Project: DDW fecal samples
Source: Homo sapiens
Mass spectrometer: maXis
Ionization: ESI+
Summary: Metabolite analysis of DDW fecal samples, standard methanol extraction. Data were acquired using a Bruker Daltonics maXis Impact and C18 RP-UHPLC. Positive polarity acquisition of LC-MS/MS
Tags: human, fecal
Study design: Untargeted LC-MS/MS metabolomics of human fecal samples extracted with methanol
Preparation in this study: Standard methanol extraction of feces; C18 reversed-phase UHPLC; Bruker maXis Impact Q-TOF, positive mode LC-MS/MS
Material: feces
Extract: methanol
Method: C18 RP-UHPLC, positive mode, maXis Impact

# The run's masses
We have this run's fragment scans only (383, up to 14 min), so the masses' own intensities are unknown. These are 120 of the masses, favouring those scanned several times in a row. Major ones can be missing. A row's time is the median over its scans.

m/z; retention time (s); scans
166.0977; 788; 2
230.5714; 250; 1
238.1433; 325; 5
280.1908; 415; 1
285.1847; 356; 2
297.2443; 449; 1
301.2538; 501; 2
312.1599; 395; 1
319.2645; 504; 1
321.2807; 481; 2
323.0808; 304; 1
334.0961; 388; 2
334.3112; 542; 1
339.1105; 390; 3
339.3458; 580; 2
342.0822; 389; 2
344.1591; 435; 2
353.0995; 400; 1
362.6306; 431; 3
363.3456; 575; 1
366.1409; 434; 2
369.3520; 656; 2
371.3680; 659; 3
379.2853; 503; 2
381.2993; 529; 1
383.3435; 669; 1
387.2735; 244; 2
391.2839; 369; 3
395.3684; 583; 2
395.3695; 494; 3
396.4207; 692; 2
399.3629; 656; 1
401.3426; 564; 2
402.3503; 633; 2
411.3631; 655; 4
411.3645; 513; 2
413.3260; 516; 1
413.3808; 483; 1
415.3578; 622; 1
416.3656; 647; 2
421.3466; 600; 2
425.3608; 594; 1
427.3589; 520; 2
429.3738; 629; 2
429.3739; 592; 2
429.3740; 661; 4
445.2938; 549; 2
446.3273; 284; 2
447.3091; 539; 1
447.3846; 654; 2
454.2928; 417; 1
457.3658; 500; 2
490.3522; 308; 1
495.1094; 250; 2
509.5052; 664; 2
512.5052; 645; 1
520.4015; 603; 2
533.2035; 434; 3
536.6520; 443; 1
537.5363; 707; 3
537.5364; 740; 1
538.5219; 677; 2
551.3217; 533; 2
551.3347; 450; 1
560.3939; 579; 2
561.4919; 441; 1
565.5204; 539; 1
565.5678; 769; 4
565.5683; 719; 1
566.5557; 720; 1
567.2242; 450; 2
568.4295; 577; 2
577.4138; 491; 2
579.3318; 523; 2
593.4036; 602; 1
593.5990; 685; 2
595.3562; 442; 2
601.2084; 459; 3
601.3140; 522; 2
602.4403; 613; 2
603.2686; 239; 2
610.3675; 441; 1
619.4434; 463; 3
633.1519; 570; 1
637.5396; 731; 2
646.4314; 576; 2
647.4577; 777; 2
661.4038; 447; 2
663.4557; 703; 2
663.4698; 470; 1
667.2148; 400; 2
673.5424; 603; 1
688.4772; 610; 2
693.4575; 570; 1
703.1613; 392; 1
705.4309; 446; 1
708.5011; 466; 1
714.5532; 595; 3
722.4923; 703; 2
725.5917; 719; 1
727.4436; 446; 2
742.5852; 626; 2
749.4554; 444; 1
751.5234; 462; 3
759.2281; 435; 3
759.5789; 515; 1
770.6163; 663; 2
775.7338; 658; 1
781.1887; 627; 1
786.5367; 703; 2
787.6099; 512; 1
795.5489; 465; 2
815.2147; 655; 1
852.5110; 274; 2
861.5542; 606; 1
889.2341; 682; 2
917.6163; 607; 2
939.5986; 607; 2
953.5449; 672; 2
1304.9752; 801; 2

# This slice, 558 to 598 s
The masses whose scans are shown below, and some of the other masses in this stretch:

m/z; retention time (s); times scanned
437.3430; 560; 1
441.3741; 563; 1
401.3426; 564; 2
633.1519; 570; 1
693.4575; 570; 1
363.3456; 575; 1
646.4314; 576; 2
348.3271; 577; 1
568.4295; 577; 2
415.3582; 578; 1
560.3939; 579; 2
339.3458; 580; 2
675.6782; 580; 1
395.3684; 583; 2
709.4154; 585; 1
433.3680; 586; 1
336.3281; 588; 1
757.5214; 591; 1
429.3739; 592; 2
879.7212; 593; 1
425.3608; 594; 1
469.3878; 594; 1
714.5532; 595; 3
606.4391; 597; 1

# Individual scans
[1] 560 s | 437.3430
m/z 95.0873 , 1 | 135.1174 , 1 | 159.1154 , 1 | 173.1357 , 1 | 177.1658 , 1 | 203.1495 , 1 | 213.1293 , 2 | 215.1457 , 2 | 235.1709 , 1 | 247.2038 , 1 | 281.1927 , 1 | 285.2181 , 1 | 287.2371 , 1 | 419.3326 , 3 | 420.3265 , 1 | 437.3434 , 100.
Ion formula probably C30H45O2+.
Annotated peaks:
  95.0873 C7H11+
  135.1174 C10H15+
  159.1154 C12H15+
  213.1293 C15H17O+
  235.1709 C15H23O2+
  247.2038 C17H27O+
  281.1927 C20H25O+
  285.2181 C20H29O+
  287.2371 C20H31O+
  419.3326 C30H43O+ (loss of H2O)
  437.3434 C30H45O2+ (precursor)

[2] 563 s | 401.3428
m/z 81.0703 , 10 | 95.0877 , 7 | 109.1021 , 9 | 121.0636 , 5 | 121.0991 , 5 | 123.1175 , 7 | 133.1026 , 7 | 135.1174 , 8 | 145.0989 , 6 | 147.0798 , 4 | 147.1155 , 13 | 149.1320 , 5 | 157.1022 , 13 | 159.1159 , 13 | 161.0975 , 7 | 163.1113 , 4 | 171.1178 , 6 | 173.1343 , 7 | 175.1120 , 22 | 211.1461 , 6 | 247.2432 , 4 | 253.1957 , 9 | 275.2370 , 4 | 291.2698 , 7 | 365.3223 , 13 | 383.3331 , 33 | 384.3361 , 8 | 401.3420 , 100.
C27H45O2+; most likely C27H44O2 as [M+H]+. No structure assigned. Likely class: Steroids and steroid derivatives.
Possible structures for C27H44O2 [M+H]+ (probability):
  7-Oxocholesterol, CC(C)CCCC(C)C1CCC2C3C(=O)C=C4CC(O)CCC4(C)C3CCC12C (38%)
  CC(C)CCCC(C)C1CCC2C3=C(C(=O)CC21C)C1(C)CC(O)CCC1CC3 (14%)
  CC(C)CCCC(C)C1CCC2C3CC=C4CC(O)CCC4(C)C3C(=O)CC12C (7%)
  CC(C)CCCC(C)C1CCC2C3C(=O)C=C4CCCC(O)C4(C)C3CCC12C (4%)
  none of these (37%)
Annotated peaks:
  81.0703 C6H9+
  109.1021 C8H13+
  121.0636 C8H9O+
  121.0991 C9H13+
  123.1175 C9H15+
  133.1026 C10H13+
  135.1174 C10H15+
  147.0798 C10H11O+
  147.1155 C11H15+
  149.1320 C11H17+
  157.1022 C12H13+
  159.1159 C12H15+
  161.0975 C11H13O+
  163.1113 C11H15O+
  171.1178 C13H15+
  173.1343 C13H17+
  175.1120 C12H15O+
  211.1461 C16H19+
  247.2432 C18H31+
  275.2370 C19H31O+
  291.2698 C20H35O+
  365.3223 C27H41+ (loss of 2 H2O)
  383.3331 C27H43O+ (loss of H2O)
  401.3420 C27H45O2+ (precursor)

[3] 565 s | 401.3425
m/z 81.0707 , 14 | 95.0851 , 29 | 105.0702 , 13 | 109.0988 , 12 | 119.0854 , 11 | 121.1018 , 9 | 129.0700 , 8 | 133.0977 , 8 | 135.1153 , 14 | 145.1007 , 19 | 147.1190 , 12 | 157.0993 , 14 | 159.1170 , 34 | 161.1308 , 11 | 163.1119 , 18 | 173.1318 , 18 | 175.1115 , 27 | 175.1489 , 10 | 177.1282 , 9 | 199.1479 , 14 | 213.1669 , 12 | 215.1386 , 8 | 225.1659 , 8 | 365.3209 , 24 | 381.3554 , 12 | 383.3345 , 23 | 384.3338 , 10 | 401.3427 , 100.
C27H45O2+; most likely C27H44O2 as [M+H]+. No structure assigned. Likely class: Steroids and steroid derivatives. A better scan would help confirm this.
Possible structures for C27H44O2 [M+H]+ (probability):
  7-Oxocholesterol, CC(C)CCCC(C)C1CCC2C3C(=O)C=C4CC(O)CCC4(C)C3CCC12C (18%)
  alfacalcidol, C=C1C(=CC=C2CCCC3(C)C2CCC3C(C)CCCC(C)C)CC(O)CC1O (15%)
  5alpha-Cholestane-3,6-dione, CC(C)CCCC(C)C1CCC2C3CC(=O)C4CC(=O)CCC4(C)C3CCC12C (8%)
  cholesta-5,7-dien-3beta,4beta-diol, CC(C)CCCC(C)C1CCC2C3=CC=C4C(O)C(O)CCC4(C)C3CCC21C (8%)
  CC(C)CCCC(C)C1CCC2C3CC4=C5CC(O)CC(O4)C5(C)C3CCC12C (5%)
  none of these (46%)
Annotated peaks:
  81.0707 C6H9+
  95.0851 C7H11+
  105.0702 C8H9+
  119.0854 C9H11+
  121.1018 C9H13+
  129.0700 C10H9+
  135.1153 C10H15+
  145.1007 C11H13+
  157.0993 C12H13+
  159.1170 C12H15+
  161.1308 C12H17+
  163.1119 C11H15O+
  173.1318 C13H17+
  175.1115 C12H15O+
  175.1489 C13H19+
  177.1282 C12H17O+
  199.1479 C15H19+
  365.3209 C27H41+ (loss of 2 H2O)
  383.3345 C27H43O+ (loss of H2O)
  401.3427 C27H45O2+ (precursor)

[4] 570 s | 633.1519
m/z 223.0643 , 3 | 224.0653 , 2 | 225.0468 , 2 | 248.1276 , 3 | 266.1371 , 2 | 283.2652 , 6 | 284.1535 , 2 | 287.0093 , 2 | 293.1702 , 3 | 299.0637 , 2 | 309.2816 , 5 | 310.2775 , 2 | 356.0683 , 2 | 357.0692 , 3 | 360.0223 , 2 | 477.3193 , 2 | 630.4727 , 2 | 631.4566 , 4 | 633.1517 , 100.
Likely siloxane background ion. A better scan would help confirm this.

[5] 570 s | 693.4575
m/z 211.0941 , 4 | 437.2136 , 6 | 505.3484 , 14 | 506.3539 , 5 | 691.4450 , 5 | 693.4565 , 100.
Ion formula probably C37H66NaO10+.
Annotated peaks:
  437.2136 C21H34NaO8+
  693.4565 C37H66NaO10+ (precursor)

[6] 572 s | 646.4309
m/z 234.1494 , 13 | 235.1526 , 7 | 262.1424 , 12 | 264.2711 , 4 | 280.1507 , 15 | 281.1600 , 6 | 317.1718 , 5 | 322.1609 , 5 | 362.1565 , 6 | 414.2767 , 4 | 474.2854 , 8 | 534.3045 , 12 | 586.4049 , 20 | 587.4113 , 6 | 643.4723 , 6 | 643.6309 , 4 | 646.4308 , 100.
Ion formula probably C35H61NNaO8+. A better scan would help confirm this.
Annotated peaks:
  234.1494 C14H20NO2+
  235.1526 C11H23O5+
  264.2711 C18H34N+
  281.1600 C12H25O7+
  362.1565 C17H25NNaO6+
  474.2854 C25H41NNaO6+
  534.3045 C27H45NNaO8+
  586.4049 C33H57NNaO6+ (loss of C2H4O2)
  646.4308 C35H61NNaO8+ (precursor)

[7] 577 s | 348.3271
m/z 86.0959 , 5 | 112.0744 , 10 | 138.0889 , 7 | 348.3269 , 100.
Ion formula probably C23H42NO+.
Annotated peaks:
  86.0959 C5H12N+
  112.0744 C6H10NO+
  348.3269 C23H42NO+ (precursor)

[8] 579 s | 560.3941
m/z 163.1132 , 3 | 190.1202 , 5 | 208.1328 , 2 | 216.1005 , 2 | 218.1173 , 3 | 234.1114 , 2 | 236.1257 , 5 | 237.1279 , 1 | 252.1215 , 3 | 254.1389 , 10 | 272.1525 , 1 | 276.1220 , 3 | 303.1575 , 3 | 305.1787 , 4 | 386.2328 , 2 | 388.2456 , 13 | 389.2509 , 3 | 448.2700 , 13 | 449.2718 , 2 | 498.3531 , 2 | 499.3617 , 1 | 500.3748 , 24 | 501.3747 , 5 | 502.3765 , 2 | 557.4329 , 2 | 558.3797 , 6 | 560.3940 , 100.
C31H55NNaO6+; most likely C31H55NO6 as [M+Na]+. No structure assigned.
Annotated peaks:
  163.1132 C11H15O+
  386.2328 C21H33NNaO4+
  388.2456 C21H35NNaO4+
  448.2700 C23H39NNaO6+
  560.3940 C31H55NNaO6+ (precursor)

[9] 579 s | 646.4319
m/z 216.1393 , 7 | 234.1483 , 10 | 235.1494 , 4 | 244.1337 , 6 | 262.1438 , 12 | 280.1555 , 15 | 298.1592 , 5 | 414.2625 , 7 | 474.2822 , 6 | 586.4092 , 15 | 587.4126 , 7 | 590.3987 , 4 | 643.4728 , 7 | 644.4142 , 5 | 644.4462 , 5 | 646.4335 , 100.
C35H61NNaO8+; most likely C35H61NO8 as [M+Na]+. No structure assigned. A better scan would help confirm this.
Annotated peaks:
  216.1393 C14H18NO+
  244.1337 C15H18NO2+
  280.1555 C15H22NO4+
  414.2625 C23H37NNaO4+
  474.2822 C25H41NNaO6+
  646.4335 C35H61NNaO8+ (precursor)

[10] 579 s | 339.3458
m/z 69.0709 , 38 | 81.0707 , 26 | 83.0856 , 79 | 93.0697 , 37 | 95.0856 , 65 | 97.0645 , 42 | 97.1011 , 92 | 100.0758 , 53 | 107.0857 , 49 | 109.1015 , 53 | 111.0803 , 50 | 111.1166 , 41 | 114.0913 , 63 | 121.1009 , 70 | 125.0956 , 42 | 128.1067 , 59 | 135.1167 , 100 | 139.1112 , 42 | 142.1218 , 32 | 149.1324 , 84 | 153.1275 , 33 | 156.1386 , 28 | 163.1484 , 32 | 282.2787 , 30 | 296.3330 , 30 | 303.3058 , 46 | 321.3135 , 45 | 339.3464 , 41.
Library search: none. No confident formula. By mass alone: 111.1166 C8H15+, 97.1011 C7H13+, 83.0856 C6H11+, 81.0707 C6H9+, 69.0709 C5H9+.

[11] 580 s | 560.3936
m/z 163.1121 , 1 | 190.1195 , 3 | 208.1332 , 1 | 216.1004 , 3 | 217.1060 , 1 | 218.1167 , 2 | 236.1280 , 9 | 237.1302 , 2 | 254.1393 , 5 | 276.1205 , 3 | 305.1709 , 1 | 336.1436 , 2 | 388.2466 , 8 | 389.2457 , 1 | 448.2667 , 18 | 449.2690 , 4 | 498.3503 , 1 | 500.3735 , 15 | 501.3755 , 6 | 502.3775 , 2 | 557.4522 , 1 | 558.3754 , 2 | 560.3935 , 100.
C31H55NNaO6+; most likely C31H55NO6 as [M+Na]+. No structure assigned.
Annotated peaks:
  163.1121 C11H15O+
  190.1195 C10H17NNaO+
  208.1332 C12H18NO2+
  254.1393 C13H20NO4+
  336.1436 C15H23NNaO6+
  388.2466 C21H35NNaO4+
  448.2667 C23H39NNaO6+
  498.3503 C29H49NNaO4+ (loss of C2H6O2)
  560.3935 C31H55NNaO6+ (precursor)

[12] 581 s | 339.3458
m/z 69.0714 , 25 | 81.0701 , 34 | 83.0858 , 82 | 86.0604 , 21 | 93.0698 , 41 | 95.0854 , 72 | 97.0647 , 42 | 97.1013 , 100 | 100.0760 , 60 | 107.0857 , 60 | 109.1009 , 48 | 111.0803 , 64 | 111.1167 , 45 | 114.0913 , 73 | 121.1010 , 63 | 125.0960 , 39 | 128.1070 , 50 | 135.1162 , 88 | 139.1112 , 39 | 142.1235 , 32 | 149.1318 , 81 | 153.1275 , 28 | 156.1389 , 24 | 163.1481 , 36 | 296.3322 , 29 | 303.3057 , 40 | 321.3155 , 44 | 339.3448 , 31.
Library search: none. Tentative formulas, best first: C20H43N4+ 0.32. By mass alone: 111.1167 C8H15+, 97.1013 C7H13+, 86.0604 C4H8NO+, 83.0858 C6H11+, 69.0714 C5H9+.

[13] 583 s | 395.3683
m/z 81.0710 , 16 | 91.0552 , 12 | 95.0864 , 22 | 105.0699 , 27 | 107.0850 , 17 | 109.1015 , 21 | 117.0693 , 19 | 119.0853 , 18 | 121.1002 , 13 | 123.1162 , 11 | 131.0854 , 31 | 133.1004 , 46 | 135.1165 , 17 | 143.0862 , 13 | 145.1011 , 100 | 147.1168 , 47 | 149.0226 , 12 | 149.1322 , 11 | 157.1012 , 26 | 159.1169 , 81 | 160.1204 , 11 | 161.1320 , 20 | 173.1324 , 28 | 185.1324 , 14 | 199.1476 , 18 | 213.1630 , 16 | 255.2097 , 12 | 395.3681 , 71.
Ion formula probably C29H47+. Likely class: Steroids and steroid derivatives.
Possible structures (probability):
  Ikshusterol, CCC(CCC(C)C1CCC2C3C(O)C=C4CC(O)CCC4(C)C3CCC12C)C(C)C as [M+H-2H2O]+ (19%)
  Stigmast-4-ene-3,6-diol, CCC(CCC(C)C1CCC2C3CC(O)C4=CC(O)CCC4(C)C3CCC12C)C(C)C as [M+H-2H2O]+ (4%)
  CCC(CCC(C)C1CCC2C3C=CC4=CC=CCC4(C)C3CCC12C)C(C)C as [M+H]+ (4%)
  none of these (73%)
Annotated peaks:
  81.0710 C6H9+
  91.0552 C7H7+
  95.0864 C7H11+
  105.0699 C8H9+
  107.0850 C8H11+
  109.1015 C8H13+
  117.0693 C9H9+
  119.0853 C9H11+
  121.1002 C9H13+
  123.1162 C9H15+
  131.0854 C10H11+
  133.1004 C10H13+
  135.1165 C10H15+
  143.0862 C11H11+
  145.1011 C11H13+
  147.1168 C11H15+
  149.1322 C11H17+
  157.1012 C12H13+
  159.1169 C12H15+
  161.1320 C12H17+
  173.1324 C13H17+
  185.1324 C14H17+
  199.1476 C15H19+
  213.1630 C16H21+
  255.2097 C19H27+
  395.3681 C29H47+ (precursor)

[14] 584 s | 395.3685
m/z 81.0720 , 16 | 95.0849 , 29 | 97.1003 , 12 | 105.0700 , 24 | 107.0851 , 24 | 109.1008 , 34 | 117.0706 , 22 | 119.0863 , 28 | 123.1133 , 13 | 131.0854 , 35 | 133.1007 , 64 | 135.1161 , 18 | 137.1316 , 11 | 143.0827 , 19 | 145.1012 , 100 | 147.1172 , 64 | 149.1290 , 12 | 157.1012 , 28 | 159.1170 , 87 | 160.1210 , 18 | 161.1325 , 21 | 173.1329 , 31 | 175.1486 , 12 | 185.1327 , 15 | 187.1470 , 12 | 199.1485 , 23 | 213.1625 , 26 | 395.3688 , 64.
C29H47+; most likely C29H50O2 as [M+H-2H2O]+. No structure assigned. Likely class: Steroids and steroid derivatives.
Annotated peaks:
  95.0849 C7H11+
  97.1003 C7H13+
  105.0700 C8H9+
  107.0851 C8H11+
  109.1008 C8H13+
  117.0706 C9H9+
  119.0863 C9H11+
  131.0854 C10H11+
  133.1007 C10H13+
  135.1161 C10H15+
  137.1316 C10H17+
  145.1012 C11H13+
  147.1172 C11H15+
  157.1012 C12H13+
  159.1170 C12H15+
  161.1325 C12H17+
  173.1329 C13H17+
  175.1486 C13H19+
  185.1327 C14H17+
  187.1470 C14H19+
  199.1485 C15H19+
  213.1625 C16H21+
  395.3688 C29H47+ (precursor)

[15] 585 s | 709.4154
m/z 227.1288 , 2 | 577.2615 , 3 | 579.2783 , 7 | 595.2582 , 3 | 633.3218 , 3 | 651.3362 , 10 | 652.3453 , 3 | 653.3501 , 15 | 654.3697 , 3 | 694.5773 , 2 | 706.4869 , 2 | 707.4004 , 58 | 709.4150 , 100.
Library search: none. No confident formula. Mass differences fit C4H8 to 653.3501.

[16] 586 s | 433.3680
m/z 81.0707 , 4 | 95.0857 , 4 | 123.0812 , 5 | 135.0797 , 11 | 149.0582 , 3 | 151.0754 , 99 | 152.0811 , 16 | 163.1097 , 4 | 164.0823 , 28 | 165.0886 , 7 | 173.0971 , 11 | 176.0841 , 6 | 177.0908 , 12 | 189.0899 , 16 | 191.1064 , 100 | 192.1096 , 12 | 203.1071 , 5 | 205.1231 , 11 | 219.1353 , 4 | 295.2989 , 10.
Ion formula probably C28H49O3+. Likely class: Prenol lipids.
Possible structures for C28H48O3 [M+H]+ (probability):
  13'-Hydroxy-gamma-tocopherol, Cc1c(O)cc2c(c1C)OC(C)(CCCC(C)CCCC(C)CCCC(C)CO)CC2 (10%)
  Cc1c(O)cc2c(c1C)OC(C)(CCCC(C)CCCC(C)CCCC(C)C)C(O)C2 (in silico) (3%)
  Cc1cc(O)c(C)c2c1OC(C)(CCCC(C)CCCC(C)CCCC(C)CO)CC2 (in silico) (3%)
  none of these (84%)
Annotated peaks:
  81.0707 C6H9+
  95.0857 C7H11+
  123.0812 C8H11O+
  135.0797 C9H11O+
  151.0754 C9H11O2+
  173.0971 C12H13O+
  177.0908 C11H13O2+
  189.0899 C12H13O2+
  191.1064 C12H15O2+
  203.1071 C13H15O2+
  205.1231 C13H17O2+
  295.2989 C20H39O+

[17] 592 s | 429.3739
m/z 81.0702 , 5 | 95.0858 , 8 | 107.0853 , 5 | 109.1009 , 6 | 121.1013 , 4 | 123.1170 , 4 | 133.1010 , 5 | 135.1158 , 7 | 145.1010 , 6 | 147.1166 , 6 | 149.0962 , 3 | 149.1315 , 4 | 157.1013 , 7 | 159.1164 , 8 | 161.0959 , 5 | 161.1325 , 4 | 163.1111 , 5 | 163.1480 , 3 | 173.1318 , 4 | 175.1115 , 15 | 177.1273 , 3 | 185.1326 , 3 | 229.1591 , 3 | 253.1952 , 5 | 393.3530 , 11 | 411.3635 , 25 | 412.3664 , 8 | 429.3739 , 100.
Composition C29H49O2+; not identified further. Likely class: Steroids and steroid derivatives.
Annotated peaks:
  81.0702 C6H9+
  95.0858 C7H11+
  107.0853 C8H11+
  109.1009 C8H13+
  121.1013 C9H13+
  123.1170 C9H15+
  133.1010 C10H13+
  135.1158 C10H15+
  145.1010 C11H13+
  147.1166 C11H15+
  149.0962 C10H13O+
  149.1315 C11H17+
  157.1013 C12H13+
  159.1164 C12H15+
  161.0959 C11H13O+
  161.1325 C12H17+
  163.1111 C11H15O+
  163.1480 C12H19+
  173.1318 C13H17+
  175.1115 C12H15O+
  177.1273 C12H17O+
  185.1326 C14H17+
  229.1591 C16H21O+
  393.3530 C29H45+ (loss of 2 H2O)
  411.3635 C29H47O+ (loss of H2O)
  429.3739 C29H49O2+ (precursor)

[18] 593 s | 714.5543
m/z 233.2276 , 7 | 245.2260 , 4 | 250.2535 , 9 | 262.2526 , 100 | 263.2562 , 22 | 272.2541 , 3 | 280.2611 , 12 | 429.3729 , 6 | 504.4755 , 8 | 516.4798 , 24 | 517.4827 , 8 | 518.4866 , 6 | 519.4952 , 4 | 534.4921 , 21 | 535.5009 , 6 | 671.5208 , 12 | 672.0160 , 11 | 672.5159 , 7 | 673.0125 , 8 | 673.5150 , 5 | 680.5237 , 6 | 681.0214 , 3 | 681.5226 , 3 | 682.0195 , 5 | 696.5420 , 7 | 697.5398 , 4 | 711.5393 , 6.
Tentatively the lipid HexCer 34:2;O3 (C40H75NO9, [M+H]+).
Annotated peaks:
  233.2276 C17H29+
  245.2260 C18H29+
  250.2535 C17H32N+
  262.2526 C18H32N+
  280.2611 C18H34NO+
  504.4755 C33H62NO2+
  516.4798 C34H62NO2+
  534.4921 C34H64NO3+
  696.5420 C40H74NO8+ (loss of H2O)

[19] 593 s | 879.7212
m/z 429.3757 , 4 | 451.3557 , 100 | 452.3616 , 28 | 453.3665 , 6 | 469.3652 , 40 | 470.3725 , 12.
Ion formula probably C58H96NaO4+. Likely class: Steroids and steroid derivatives.

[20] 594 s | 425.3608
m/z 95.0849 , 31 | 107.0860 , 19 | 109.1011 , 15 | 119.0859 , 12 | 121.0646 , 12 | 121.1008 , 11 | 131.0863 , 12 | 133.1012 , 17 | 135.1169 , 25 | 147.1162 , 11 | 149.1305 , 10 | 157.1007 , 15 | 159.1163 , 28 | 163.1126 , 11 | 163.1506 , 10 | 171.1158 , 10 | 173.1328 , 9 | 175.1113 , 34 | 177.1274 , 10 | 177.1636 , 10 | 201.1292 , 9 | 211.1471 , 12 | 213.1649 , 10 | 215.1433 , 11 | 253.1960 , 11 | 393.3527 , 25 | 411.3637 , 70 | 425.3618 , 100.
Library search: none. No confident formula. By mass alone: 119.0859 C9H11+, 107.0860 C8H11+.

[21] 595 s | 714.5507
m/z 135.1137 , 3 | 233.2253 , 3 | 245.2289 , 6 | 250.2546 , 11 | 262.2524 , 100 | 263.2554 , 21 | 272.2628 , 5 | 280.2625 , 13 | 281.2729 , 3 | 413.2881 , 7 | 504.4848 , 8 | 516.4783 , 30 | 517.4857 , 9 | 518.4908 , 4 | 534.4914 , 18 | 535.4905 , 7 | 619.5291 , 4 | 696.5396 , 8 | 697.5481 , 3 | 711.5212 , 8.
Tentatively the lipid HexCer 34:2;O3 (C40H75NO9, [M+H]+).
Annotated peaks:
  245.2289 C18H29+
  250.2546 C17H32N+
  262.2524 C18H32N+
  280.2625 C18H34NO+
  413.2881 C23H41O6+
  516.4783 C34H62NO2+
  517.4857 C31H65O5+
  534.4914 C34H64NO3+
  535.4905 C38H63O+
  696.5396 C40H74NO8+ (loss of H2O)

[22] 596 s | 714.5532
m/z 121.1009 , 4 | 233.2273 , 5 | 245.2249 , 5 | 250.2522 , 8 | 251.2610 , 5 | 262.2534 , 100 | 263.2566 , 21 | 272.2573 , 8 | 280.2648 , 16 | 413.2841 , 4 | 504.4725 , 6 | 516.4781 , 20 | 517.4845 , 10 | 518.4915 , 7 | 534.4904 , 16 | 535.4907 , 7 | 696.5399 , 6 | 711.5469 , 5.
Tentatively the lipid HexCer 34:2;O3 (C40H75NO9, [M+H]+).
Annotated peaks:
  121.1009 C9H13+
  233.2273 C17H29+
  245.2249 C18H29+
  250.2522 C17H32N+
  262.2534 C18H32N+
  272.2573 C16H34NO2+
  280.2648 C18H34NO+
  504.4725 C33H62NO2+
  516.4781 C34H62NO2+
  518.4915 C34H64NO2+
  534.4904 C34H64NO3+
  535.4907 C38H63O+
  696.5399 C40H74NO8+ (loss of H2O)

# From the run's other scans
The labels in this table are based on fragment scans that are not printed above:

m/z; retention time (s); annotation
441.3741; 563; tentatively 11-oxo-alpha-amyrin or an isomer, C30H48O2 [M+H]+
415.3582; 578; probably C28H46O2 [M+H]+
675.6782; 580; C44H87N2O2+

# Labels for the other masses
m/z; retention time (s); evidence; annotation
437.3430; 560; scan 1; tentatively C30H45O2+
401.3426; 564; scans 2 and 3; probably C27H44O2 [M+H]+
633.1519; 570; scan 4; probably a siloxane background ion
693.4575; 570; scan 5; tentatively C37H66NaO10+
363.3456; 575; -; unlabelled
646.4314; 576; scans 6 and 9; probably C35H61NO8 [M+Na]+
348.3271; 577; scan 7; tentatively C23H42NO+
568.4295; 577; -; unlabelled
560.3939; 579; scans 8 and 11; probably C31H55NO6 [M+Na]+
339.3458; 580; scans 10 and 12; unlabelled
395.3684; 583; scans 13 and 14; probably C29H50O2 [M+H-2H2O]+
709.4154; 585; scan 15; unlabelled
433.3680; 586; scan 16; tentatively C28H49O3+
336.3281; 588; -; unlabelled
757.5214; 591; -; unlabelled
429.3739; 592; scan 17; C29H49O2+
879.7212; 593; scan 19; tentatively C58H96NaO4+
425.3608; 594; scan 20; unlabelled
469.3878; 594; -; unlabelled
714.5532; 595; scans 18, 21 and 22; tentatively HexCer 34:2;O3, C40H75NO9 [M+H]+
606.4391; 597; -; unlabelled